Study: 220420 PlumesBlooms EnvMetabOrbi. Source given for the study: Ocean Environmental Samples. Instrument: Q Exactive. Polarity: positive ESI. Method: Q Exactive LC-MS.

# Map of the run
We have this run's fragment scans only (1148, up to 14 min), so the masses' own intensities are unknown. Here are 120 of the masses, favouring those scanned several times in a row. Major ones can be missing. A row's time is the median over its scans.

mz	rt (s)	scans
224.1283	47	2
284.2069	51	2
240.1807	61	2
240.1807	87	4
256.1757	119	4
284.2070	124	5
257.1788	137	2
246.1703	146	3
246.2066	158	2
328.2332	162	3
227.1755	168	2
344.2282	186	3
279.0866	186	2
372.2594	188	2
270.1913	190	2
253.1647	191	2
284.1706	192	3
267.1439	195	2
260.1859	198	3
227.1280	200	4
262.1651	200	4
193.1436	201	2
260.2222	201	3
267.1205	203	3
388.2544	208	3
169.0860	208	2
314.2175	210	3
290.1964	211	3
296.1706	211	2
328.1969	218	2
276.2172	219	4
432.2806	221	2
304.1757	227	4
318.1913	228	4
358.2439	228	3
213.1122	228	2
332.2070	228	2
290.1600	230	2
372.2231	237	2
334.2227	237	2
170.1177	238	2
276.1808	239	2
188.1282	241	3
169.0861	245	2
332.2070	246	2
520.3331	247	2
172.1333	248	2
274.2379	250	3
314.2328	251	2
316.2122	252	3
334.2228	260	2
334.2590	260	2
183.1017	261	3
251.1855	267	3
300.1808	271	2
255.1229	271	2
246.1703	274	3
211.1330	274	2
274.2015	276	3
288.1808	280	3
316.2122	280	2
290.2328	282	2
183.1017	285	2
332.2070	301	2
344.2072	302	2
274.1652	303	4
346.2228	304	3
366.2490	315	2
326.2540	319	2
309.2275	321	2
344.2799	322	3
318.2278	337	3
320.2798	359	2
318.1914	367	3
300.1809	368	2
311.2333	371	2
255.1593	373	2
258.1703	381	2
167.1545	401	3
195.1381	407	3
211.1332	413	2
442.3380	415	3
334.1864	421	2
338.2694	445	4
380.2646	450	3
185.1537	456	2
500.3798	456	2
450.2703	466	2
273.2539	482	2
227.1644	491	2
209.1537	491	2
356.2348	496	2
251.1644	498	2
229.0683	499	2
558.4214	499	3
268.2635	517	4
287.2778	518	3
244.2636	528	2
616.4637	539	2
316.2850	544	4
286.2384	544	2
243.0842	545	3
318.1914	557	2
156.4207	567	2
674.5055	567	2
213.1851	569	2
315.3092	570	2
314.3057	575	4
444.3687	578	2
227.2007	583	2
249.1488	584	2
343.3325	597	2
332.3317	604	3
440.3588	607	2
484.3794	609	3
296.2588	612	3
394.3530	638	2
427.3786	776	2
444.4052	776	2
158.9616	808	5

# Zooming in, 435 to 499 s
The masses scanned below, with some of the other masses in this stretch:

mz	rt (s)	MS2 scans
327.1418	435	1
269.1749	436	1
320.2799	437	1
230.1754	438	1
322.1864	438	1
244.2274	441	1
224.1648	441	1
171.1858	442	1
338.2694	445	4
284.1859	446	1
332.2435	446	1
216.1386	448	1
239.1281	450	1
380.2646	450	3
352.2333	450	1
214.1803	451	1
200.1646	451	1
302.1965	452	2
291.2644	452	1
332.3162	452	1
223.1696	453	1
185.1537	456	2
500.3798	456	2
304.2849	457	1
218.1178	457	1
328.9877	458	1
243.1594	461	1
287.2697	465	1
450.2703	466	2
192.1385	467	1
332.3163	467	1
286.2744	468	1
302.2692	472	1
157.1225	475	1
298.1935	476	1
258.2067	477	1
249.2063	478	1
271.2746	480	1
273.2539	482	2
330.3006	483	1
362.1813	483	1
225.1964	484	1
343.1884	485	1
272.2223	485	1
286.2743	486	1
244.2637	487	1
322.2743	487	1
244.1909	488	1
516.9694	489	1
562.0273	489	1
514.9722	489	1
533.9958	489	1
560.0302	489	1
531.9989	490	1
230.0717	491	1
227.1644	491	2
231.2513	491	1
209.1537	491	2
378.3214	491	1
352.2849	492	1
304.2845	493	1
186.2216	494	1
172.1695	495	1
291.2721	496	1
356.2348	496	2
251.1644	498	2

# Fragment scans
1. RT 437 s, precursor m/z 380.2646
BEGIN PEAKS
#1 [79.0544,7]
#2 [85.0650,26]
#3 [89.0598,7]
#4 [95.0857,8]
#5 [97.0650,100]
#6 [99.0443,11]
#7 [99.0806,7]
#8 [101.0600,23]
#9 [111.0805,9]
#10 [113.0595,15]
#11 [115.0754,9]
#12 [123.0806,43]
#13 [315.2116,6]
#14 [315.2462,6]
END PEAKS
C18H38NO7+; most likely C18H34O7 as [M+NH4]+. No structure assigned.
Peak assignments:
- 79.0544: C6H7+
- 85.0650: C5H9O+
- 89.0598: C4H9O2+
- 95.0857: C7H11+
- 97.0650: C6H9O+
- 99.0443: C5H7O2+
- 99.0806: C6H11O+
- 101.0600: C5H9O2+
- 111.0805: C7H11O+
- 113.0595: C6H9O2+
- 115.0754: C6H11O2+

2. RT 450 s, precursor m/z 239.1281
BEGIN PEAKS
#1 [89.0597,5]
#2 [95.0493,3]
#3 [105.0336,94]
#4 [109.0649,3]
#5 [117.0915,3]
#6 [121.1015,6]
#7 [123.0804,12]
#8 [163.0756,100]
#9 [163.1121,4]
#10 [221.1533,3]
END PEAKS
C13H19O4+; most likely C13H18O4 as [M+H]+. No structure assigned. Class: Benzene and substituted derivatives.
Peak assignments:
- 89.0597: C4H9O2+
- 105.0336: C7H5O+
- 121.1015: C9H13+
- 163.0756: C10H11O2+ (loss of C3H8O2)
- 163.1121: C11H15O+ (loss of C2H4O3)

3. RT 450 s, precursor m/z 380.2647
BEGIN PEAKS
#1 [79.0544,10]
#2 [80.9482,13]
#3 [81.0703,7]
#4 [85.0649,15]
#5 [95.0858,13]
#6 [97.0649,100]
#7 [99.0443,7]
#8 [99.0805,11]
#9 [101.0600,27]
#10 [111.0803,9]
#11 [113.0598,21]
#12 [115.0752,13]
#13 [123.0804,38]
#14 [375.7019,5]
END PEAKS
C18H38NO7+; most likely C18H34O7 as [M+NH4]+. No structure assigned.
Peak assignments:
- 79.0544: C6H7+
- 81.0703: C6H9+
- 85.0649: C5H9O+
- 95.0858: C7H11+
- 97.0649: C6H9O+
- 99.0443: C5H7O2+
- 99.0805: C6H11O+
- 101.0600: C5H9O2+
- 111.0803: C7H11O+
- 113.0598: C6H9O2+
- 115.0752: C6H11O2+

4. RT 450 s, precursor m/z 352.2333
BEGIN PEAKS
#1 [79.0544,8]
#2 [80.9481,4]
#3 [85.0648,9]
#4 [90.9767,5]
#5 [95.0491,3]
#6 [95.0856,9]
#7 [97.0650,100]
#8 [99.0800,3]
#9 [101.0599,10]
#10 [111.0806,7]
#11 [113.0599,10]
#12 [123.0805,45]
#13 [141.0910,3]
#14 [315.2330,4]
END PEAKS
C16H34NO7+; most likely C16H30O7 as [M+NH4]+. No structure assigned.
Peak assignments:
- 79.0544: C6H7+
- 85.0648: C5H9O+
- 95.0856: C7H11+
- 97.0650: C6H9O+
- 101.0599: C5H9O2+
- 111.0806: C7H11O+
- 113.0599: C6H9O2+

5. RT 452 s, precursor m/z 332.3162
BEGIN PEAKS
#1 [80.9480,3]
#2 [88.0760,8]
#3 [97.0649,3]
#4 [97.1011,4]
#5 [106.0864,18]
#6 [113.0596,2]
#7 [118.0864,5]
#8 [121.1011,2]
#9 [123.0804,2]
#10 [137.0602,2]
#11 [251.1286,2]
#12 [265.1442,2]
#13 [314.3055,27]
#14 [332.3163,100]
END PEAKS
C19H42NO3+; most likely C19H41NO3 as [M+H]+. No structure assigned.
Peak assignments:
- 88.0760: C4H10NO+
- 97.0649: C6H9O+
- 97.1011: C7H13+
- 106.0864: C4H12NO2+
- 113.0596: C6H9O2+
- 118.0864: C5H12NO2+
- 121.1011: C9H13+
- 314.3055: C19H40NO2+ (loss of H2O)
- 332.3163: C19H42NO3+ (precursor)

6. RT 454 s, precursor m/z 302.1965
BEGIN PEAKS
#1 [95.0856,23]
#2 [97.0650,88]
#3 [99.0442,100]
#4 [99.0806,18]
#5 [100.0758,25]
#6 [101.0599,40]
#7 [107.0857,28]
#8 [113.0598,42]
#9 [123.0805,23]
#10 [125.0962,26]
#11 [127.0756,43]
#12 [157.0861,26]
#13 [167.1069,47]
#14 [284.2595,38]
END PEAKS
Composition C15H28NO5+; not identified further.
Peak assignments:
- 95.0856: C7H11+
- 97.0650: C6H9O+
- 99.0442: C5H7O2+
- 99.0806: C6H11O+
- 101.0599: C5H9O2+
- 107.0857: C8H11+
- 113.0598: C6H9O2+
- 125.0962: C8H13O+
- 127.0756: C7H11O2+
- 157.0861: C8H13O3+
- 167.1069: C10H15O2+

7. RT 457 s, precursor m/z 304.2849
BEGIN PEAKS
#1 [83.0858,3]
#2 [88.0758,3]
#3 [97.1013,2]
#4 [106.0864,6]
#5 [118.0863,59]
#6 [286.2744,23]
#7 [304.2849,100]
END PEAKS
Composition C17H38NO3+; not identified further.
Chance of each structure for C17H37NO3 [M+H]+:
- CCCCCCCCCCC(O)CCN(CCO)CCO (in silico) (0.06)
- CCCCCCCCCCCC(O)CN(CCO)CCO (in silico) (0.06)
- none of these (0.88)
Peak assignments:
- 83.0858: C6H11+
- 88.0758: C4H10NO+
- 106.0864: C4H12NO2+
- 118.0863: C5H12NO2+
- 286.2744: C17H36NO2+ (loss of H2O)
- 304.2849: C17H38NO3+ (precursor)

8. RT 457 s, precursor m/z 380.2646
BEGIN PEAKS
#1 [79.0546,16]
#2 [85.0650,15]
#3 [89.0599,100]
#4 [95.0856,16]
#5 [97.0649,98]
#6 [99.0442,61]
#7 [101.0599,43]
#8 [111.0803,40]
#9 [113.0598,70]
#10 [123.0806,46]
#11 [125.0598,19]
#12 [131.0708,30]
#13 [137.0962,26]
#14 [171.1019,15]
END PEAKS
C18H38NO7+; most likely C18H34O7 as [M+NH4]+. No structure assigned.
Peak assignments:
- 79.0546: C6H7+
- 85.0650: C5H9O+
- 89.0599: C4H9O2+
- 95.0856: C7H11+
- 97.0649: C6H9O+
- 99.0442: C5H7O2+
- 101.0599: C5H9O2+
- 111.0803: C7H11O+
- 113.0598: C6H9O2+
- 125.0598: C7H9O2+
- 131.0708: C6H11O3+
- 137.0962: C9H13O+
- 171.1019: C9H15O3+

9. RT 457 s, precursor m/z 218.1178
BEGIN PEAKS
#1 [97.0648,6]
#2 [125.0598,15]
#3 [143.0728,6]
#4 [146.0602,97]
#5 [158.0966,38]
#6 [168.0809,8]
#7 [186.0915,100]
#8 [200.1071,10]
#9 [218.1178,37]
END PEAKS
C13H16NO2+; most likely C13H15NO2 as [M+H]+. No structure assigned.
Peak assignments:
- 97.0648: C6H9O+
- 125.0598: C7H9O2+ (loss of C6H7N)
- 146.0602: C9H8NO+ (loss of C4H8O)
- 158.0966: C11H12N+ (loss of C2H4O2)
- 168.0809: C12H10N+
- 186.0915: C12H12NO+ (loss of CH4O)
- 200.1071: C13H14NO+ (loss of H2O)
- 218.1178: C13H16NO2+ (precursor)

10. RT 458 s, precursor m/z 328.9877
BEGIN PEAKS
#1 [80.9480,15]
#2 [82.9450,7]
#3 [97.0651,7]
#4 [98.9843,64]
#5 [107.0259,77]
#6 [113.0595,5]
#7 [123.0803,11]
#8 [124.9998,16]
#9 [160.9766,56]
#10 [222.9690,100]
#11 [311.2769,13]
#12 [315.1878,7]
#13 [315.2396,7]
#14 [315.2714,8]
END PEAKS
[M+H]+ of C8H16Cl3O5P, probably 2-(2-chloroethoxy)ethyl bis(2-chloroethyl) phosphate, O=P(OCCCl)(OCCCl)OCCOCCCl. Class: Organic phosphoric acids and derivatives.
Chance of each structure for C8H16Cl3O5P [M+H]+:
- 2-(2-chloroethoxy)ethyl bis(2-chloroethyl) phosphate, O=P(OCCCl)(OCCCl)OCCOCCCl (0.72)
- none of these (0.28)
Peak assignments:
- 97.0651: C6H9O+
- 113.0595: C6H9O2+

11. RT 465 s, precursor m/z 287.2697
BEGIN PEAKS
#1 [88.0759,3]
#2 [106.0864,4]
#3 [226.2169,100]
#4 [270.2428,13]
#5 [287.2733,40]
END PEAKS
C16H35N2O2+; most likely C16H34N2O2 as [M+H]+. No structure assigned.
Chance of each structure for C16H34N2O2 [M+H]+:
- N-[2-(2-hydroxyethylamino)ethyl]dodecanamide, CCCCCCCCCCCC(=O)NCCNCCO (0.47)
- N-(2-aminoethyl)-N-(2-hydroxyethyl)dodecanamide, CCCCCCCCCCCC(=O)N(CCN)CCO (0.05)
- none of these (0.48)
Peak assignments:
- 226.2169: C14H28NO+ (loss of C2H7NO)
- 270.2428: C16H32NO2+ (loss of NH3)

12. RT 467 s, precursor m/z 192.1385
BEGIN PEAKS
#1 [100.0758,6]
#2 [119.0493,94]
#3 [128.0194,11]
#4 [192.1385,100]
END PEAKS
Composition C12H18NO+; not identified further. Class: Benzene and substituted derivatives.
Peak assignments:
- 100.0758: C5H10NO+ (loss of C7H8)
- 119.0493: C8H7O+ (loss of C4H11N)
- 192.1385: C12H18NO+ (precursor)

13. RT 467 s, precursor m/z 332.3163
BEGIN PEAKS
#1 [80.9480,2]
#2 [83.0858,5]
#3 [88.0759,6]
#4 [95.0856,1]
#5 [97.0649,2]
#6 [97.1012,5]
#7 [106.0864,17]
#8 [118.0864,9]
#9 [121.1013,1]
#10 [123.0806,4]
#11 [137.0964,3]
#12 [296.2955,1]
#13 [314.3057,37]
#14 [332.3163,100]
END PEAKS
C19H42NO3+; most likely C19H41NO3 as [M+H]+. No structure assigned.
Peak assignments:
- 83.0858: C6H11+
- 88.0759: C4H10NO+
- 97.0649: C6H9O+
- 97.1012: C7H13+
- 106.0864: C4H12NO2+
- 118.0864: C5H12NO2+
- 137.0964: C9H13O+
- 314.3057: C19H40NO2+ (loss of H2O)
- 332.3163: C19H42NO3+ (precursor)

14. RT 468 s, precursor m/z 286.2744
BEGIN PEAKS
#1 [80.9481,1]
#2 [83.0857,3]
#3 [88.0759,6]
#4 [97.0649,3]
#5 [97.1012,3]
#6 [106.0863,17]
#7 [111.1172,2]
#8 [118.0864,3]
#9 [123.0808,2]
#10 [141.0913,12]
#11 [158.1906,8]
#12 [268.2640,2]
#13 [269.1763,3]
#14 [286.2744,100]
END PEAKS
Composition C17H36NO2+; not identified further.
Peak assignments:
- 83.0857: C6H11+
- 88.0759: C4H10NO+
- 97.0649: C6H9O+
- 97.1012: C7H13+
- 106.0863: C4H12NO2+
- 111.1172: C8H15+
- 118.0864: C5H12NO2+
- 141.0913: C8H13O2+
- 158.1906: C10H24N+
- 268.2640: C17H34NO+ (loss of H2O)
- 286.2744: C17H36NO2+ (precursor)

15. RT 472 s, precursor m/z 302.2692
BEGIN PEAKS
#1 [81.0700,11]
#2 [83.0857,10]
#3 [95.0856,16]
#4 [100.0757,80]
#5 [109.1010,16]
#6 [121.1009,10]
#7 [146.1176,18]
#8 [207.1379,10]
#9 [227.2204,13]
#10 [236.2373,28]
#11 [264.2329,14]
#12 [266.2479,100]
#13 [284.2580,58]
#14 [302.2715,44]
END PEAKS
Formula only (level 4): C17H35NO3, [M+H]+.
Peak assignments:
- 81.0700: C6H9+
- 83.0857: C6H11+
- 95.0856: C7H11+
- 100.0757: C5H10NO+
- 109.1010: C8H13+
- 121.1009: C9H13+
- 146.1176: C7H16NO2+
- 236.2373: C16H30N+
- 266.2479: C17H32NO+ (loss of 2 H2O)
- 284.2580: C17H34NO2+ (loss of H2O)
- 302.2715: C17H36NO3+ (precursor)

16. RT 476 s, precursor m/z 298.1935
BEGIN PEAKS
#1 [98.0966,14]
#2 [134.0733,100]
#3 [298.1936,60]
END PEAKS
C17H29ClNO+; most likely C17H28ClNO as [M+H]+. No structure assigned. Class: Benzene and substituted derivatives.
Peak assignments:
- 98.0966: C6H12N+
- 134.0733: C6H13ClN+
- 298.1936: C17H29ClNO+ (precursor)

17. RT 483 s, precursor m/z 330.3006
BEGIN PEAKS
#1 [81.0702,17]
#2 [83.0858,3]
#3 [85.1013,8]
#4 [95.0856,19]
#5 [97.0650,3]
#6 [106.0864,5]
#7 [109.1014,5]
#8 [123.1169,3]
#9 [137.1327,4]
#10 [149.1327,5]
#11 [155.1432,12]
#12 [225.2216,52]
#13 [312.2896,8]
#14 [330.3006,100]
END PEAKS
C19H40NO3+; most likely C19H39NO3 as [M+H]+. No structure assigned.
Peak assignments:
- 81.0702: C6H9+
- 83.0858: C6H11+
- 85.1013: C6H13+
- 95.0856: C7H11+
- 97.0650: C6H9O+
- 106.0864: C4H12NO2+
- 109.1014: C8H13+
- 123.1169: C9H15+
- 137.1327: C10H17+
- 149.1327: C11H17+
- 155.1432: C10H19O+
- 225.2216: C15H29O+
- 312.2896: C19H38NO2+ (loss of H2O)
- 330.3006: C19H40NO3+ (precursor)

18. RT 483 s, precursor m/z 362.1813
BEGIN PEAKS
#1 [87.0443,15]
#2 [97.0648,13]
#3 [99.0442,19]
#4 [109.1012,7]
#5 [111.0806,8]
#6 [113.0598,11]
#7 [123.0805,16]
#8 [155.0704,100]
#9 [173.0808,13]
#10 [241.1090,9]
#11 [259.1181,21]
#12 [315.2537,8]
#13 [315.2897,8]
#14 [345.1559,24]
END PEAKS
C16H28NO8+; most likely C16H24O8 as [M+NH4]+. No structure assigned.
Chance of each structure for C16H24O8 [M+NH4]+:
- CC1CC(=O)OC(C)CC(=O)OC(C)CC(=O)OC(C)CC(=O)O1 (0.46)
- none of these (0.54)
Peak assignments:
- 87.0443: C4H7O2+
- 97.0648: C6H9O+
- 99.0442: C5H7O2+
- 109.1012: C8H13+
- 111.0806: C7H11O+
- 113.0598: C6H9O2+
- 155.0704: C8H11O3+
- 173.0808: C8H13O4+
- 259.1181: C12H19O6+
- 345.1559: C16H25O8+ (loss of NH3)

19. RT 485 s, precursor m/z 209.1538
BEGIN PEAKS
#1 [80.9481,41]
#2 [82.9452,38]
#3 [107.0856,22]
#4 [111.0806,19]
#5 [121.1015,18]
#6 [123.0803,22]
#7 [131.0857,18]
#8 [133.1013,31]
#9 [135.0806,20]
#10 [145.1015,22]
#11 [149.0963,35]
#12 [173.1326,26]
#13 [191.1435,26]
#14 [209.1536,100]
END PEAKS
C13H21O2+; most likely C13H20O2 as [M+H]+. No structure assigned.
Chance of each structure for C13H20O2 [M+H]+:
- CC(=O)C=CC12OC1(C)CCCC2(C)C (0.16)
- hydroxy-beta-ionone, CC(=O)C=CC1=C(C)CC(O)CC1(C)C (0.03)
- none of these (0.81)
Peak assignments:
- 107.0856: C8H11+
- 111.0806: C7H11O+ (loss of C6H10O)
- 121.1015: C9H13+ (loss of C4H8O2)
- 131.0857: C10H11+
- 133.1013: C10H13+ (loss of C3H8O2)
- 135.0806: C9H11O+ (loss of C4H10O)
- 145.1015: C11H13+
- 149.0963: C10H13O+ (loss of C3H8O)
- 173.1326: C13H17+ (loss of 2 H2O)
- 191.1435: C13H19O+ (loss of H2O)
- 209.1536: C13H21O2+ (precursor)

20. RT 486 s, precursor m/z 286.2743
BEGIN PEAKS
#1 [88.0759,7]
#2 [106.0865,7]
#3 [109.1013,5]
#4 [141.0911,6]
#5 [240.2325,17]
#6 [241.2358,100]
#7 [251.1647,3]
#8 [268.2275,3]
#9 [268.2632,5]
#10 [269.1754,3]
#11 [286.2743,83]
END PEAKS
C17H36NO2+; most likely C17H35NO2 as [M+H]+. No structure assigned.

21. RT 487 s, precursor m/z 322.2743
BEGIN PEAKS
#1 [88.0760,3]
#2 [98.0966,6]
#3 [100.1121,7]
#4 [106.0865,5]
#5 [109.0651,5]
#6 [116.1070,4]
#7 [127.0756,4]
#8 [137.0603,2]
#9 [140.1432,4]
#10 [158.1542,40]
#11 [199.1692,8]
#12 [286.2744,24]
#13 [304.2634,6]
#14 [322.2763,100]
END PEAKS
Composition C20H36NO2+; not identified further.
Peak assignments:
- 88.0760: C4H10NO+
- 98.0966: C6H12N+
- 100.1121: C6H14N+
- 106.0865: C4H12NO2+
- 109.0651: C7H9O+
- 116.1070: C6H14NO+
- 127.0756: C7H11O2+
- 137.0603: C8H9O2+
- 140.1432: C9H18N+
- 158.1542: C9H20NO+
- 199.1692: C12H23O2+
- 304.2634: C20H34NO+ (loss of H2O)
- 322.2763: C20H36NO2+ (precursor)

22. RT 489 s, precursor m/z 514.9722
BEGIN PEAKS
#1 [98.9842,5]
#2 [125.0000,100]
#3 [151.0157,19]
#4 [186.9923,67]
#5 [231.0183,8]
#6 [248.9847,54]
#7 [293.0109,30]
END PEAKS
Ion formula probably C12H25Cl4O9P2+. Class: Organic phosphoric acids and derivatives.
Chance of each structure for C12H24Cl4O9P2 [M+H]+:
- O=P(OCCCl)(OCCCl)OCCOCCOP(=O)(OCCCl)OCCCl (0.39)
- none of these (0.61)

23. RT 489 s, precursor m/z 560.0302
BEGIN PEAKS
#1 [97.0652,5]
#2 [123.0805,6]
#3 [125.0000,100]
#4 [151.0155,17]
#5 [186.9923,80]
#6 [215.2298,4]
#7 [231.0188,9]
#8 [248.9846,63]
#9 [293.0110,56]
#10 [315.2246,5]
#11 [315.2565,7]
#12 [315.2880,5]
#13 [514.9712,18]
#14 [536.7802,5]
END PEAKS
Mass differences fit C2H7N to 514.9712.

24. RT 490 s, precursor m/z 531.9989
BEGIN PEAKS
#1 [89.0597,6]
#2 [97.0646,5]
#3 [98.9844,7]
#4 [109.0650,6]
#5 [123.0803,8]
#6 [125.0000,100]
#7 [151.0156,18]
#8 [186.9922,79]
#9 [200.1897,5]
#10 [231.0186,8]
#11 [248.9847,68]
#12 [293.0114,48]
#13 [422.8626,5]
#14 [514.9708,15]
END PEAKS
Low-mass fragments fit 109.0650 C7H9O+, 97.0646 C6H9O+, 89.0597 C4H9O2+.

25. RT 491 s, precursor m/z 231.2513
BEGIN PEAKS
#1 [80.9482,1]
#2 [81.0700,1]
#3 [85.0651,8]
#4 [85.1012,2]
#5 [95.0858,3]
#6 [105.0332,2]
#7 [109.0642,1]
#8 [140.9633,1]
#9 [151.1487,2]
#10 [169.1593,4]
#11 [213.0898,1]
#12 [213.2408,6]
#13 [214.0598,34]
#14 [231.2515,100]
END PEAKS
Mass differences fit H2O to 213.2408.

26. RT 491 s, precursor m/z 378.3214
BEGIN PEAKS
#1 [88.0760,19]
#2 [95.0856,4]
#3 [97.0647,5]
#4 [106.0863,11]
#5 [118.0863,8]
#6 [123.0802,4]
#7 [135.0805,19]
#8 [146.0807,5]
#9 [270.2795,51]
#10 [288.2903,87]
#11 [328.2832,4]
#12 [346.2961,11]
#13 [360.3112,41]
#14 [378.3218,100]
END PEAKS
Ion C20H44NO5+; neutral C20H43NO5, RDBE 0; structure open.
Peak assignments:
- 88.0760: C4H10NO+
- 95.0856: C7H11+
- 97.0647: C6H9O+
- 106.0863: C4H12NO2+
- 118.0863: C5H12NO2+
- 135.0805: C9H11O+
- 146.0807: C6H12NO3+
- 270.2795: C17H36NO+
- 288.2903: C17H38NO2+ (loss of C3H6O3)
- 346.2961: C19H40NO4+ (loss of CH4O)
- 360.3112: C20H42NO4+ (loss of H2O)
- 378.3218: C20H44NO5+ (precursor)

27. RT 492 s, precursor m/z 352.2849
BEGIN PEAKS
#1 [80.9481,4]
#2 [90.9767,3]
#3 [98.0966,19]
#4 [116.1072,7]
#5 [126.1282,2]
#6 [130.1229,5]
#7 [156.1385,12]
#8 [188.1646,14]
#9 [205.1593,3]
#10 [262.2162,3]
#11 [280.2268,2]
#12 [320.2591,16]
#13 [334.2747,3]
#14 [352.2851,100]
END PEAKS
C21H38NO3+; most likely C21H37NO3 as [M+H]+. No structure assigned. Class: Benzene and substituted derivatives.
Peak assignments:
- 98.0966: C6H12N+
- 116.1072: C6H14NO+
- 126.1282: C8H16N+
- 130.1229: C7H16NO+
- 156.1385: C9H18NO+
- 188.1646: C10H22NO2+
- 205.1593: C14H21O+
- 262.2162: C17H28NO+ (loss of C4H10O2)
- 280.2268: C17H30NO2+ (loss of C4H8O)
- 320.2591: C20H34NO2+ (loss of CH4O)
- 334.2747: C21H36NO2+ (loss of H2O)
- 352.2851: C21H38NO3+ (precursor)

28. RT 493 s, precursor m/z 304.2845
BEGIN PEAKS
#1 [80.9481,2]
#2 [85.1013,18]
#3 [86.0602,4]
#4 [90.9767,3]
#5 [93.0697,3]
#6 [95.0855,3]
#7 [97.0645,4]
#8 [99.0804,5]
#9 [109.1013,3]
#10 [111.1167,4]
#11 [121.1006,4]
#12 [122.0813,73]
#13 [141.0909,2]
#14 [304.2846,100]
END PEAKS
C17H38NO3+; most likely C17H37NO3 as [M+H]+. No structure assigned.
Chance of each structure for C17H37NO3 [M+H]+:
- N,N-bis(2-hydroxyethyl)tridecan-1-amine oxide, CCCCCCCCCCCCC[N+]([O-])(CCO)CCO (0.46)
- none of these (0.54)
Peak assignments:
- 85.1013: C6H13+
- 86.0602: C4H8NO+
- 93.0697: C7H9+
- 97.0645: C6H9O+
- 99.0804: C6H11O+
- 109.1013: C8H13+
- 111.1167: C8H15+
- 121.1006: C9H13+
- 122.0813: C4H12NO3+
- 304.2846: C17H38NO3+ (precursor)

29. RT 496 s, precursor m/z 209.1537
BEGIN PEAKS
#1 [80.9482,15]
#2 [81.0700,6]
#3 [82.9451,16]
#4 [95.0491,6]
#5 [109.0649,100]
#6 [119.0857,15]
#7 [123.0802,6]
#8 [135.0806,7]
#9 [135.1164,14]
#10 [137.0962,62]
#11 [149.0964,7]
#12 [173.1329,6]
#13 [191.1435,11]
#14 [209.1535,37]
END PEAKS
Composition C13H21O2+; not identified further.
Peak assignments:
- 81.0700: C6H9+
- 95.0491: C6H7O+
- 109.0649: C7H9O+
- 119.0857: C9H11+ (loss of C4H10O2)
- 135.0806: C9H11O+ (loss of C4H10O)
- 135.1164: C10H15+ (loss of C3H6O2)
- 137.0962: C9H13O+ (loss of C4H8O)
- 149.0964: C10H13O+ (loss of C3H8O)
- 173.1329: C13H17+ (loss of 2 H2O)
- 191.1435: C13H19O+ (loss of H2O)
- 209.1535: C13H21O2+ (precursor)

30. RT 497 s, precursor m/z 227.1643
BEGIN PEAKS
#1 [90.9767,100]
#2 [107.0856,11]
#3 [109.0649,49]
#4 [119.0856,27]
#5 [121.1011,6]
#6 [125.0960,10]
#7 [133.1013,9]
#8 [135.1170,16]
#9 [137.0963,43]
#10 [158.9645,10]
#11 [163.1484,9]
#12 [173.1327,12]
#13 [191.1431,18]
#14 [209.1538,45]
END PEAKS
C13H23O3+; most likely C13H22O3 as [M+H]+. No structure assigned.
Peak assignments:
- 107.0856: C8H11+
- 109.0649: C7H9O+
- 119.0856: C9H11+
- 121.1011: C9H13+
- 125.0960: C8H13O+
- 133.1013: C10H13+
- 135.1170: C10H15+ (loss of C3H8O3)
- 137.0963: C9H13O+ (loss of C4H10O2)
- 163.1484: C12H19+ (loss of CH2O2 + H2O)
- 173.1327: C13H17+ (loss of 3 H2O)
- 191.1431: C13H19O+ (loss of 2 H2O)
- 209.1538: C13H21O2+ (loss of H2O)

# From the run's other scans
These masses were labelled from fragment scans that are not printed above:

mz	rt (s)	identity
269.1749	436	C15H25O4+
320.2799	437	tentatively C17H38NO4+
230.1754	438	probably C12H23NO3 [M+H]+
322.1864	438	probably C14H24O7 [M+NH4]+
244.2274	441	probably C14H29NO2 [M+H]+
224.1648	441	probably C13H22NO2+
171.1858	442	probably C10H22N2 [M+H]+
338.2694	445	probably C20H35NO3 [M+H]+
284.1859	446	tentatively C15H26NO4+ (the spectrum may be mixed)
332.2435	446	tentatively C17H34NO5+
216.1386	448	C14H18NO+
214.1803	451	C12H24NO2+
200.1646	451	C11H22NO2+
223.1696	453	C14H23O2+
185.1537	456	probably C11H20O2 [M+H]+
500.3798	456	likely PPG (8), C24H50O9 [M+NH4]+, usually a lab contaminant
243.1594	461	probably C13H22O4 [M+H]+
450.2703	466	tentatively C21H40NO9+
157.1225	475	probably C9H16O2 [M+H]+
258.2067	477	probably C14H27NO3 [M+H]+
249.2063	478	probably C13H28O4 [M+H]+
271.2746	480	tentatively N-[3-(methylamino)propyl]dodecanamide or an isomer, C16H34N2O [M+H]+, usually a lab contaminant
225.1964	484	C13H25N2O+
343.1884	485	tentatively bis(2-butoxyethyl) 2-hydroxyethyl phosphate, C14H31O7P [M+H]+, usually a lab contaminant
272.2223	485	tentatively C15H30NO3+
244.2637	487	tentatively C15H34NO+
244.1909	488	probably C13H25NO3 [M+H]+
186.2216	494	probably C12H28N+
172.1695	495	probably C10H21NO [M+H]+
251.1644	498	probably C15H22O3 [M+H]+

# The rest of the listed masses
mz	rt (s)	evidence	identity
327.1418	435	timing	probably [M+Na]+ of the molecule that gives 322.1864 (C14H24O7)
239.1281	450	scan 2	probably C13H18O4 [M+H]+
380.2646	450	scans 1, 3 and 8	probably C18H34O7 [M+NH4]+
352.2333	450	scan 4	probably C16H30O7 [M+NH4]+
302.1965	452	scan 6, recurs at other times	C15H28NO5+ (perhaps background, or a peak's tail)
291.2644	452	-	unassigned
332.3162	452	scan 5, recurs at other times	probably C19H41NO3 [M+H]+ (perhaps background, or a peak's tail)
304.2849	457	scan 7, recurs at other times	C17H38NO3+ (perhaps background, or a peak's tail)
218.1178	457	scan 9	probably C13H15NO2 [M+H]+
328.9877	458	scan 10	likely 2-(2-chloroethoxy)ethyl bis(2-chloroethyl) phosphate, C8H16Cl3O5P [M+H]+
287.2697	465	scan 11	probably C16H34N2O2 [M+H]+
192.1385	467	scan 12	C12H18NO+
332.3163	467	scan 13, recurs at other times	probably C19H41NO3 [M+H]+ (perhaps background, or a peak's tail)
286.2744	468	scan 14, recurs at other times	C17H36NO2+ (perhaps background, or a peak's tail)
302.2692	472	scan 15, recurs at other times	probably C17H35NO3 [M+H]+ (perhaps background, or a peak's tail)
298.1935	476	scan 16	probably C17H28ClNO [M+H]+
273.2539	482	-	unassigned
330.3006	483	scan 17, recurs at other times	probably C19H39NO3 [M+H]+ (perhaps background, or a peak's tail)
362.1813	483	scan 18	probably C16H24O8 [M+NH4]+
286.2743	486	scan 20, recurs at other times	probably C17H35NO2 [M+H]+ (perhaps background, or a peak's tail)
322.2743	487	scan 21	C20H36NO2+
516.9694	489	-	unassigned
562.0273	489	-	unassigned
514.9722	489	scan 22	tentatively C12H25Cl4O9P2+
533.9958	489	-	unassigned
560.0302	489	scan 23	unassigned
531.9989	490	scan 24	unassigned
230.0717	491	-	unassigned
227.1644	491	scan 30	probably C13H22O3 [M+H]+
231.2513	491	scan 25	unassigned
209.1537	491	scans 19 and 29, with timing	probably [M+H-H2O]+ of the molecule that gives 227.1644 (C13H22O3)
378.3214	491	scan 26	C20H44NO5+
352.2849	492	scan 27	probably C21H37NO3 [M+H]+
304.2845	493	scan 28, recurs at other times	probably C17H37NO3 [M+H]+ (perhaps background, or a peak's tail)
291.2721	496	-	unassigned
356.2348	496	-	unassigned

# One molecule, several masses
- At 438 s, 2 masses probably come from one molecule, C14H24O7: 322.1864 [M+NH4]+ and 327.1418 [M+Na]+.
- At 491 s, 2 masses probably come from one molecule, C13H22O3: 227.1644 [M+H]+ and 209.1537 [M+H-H2O]+.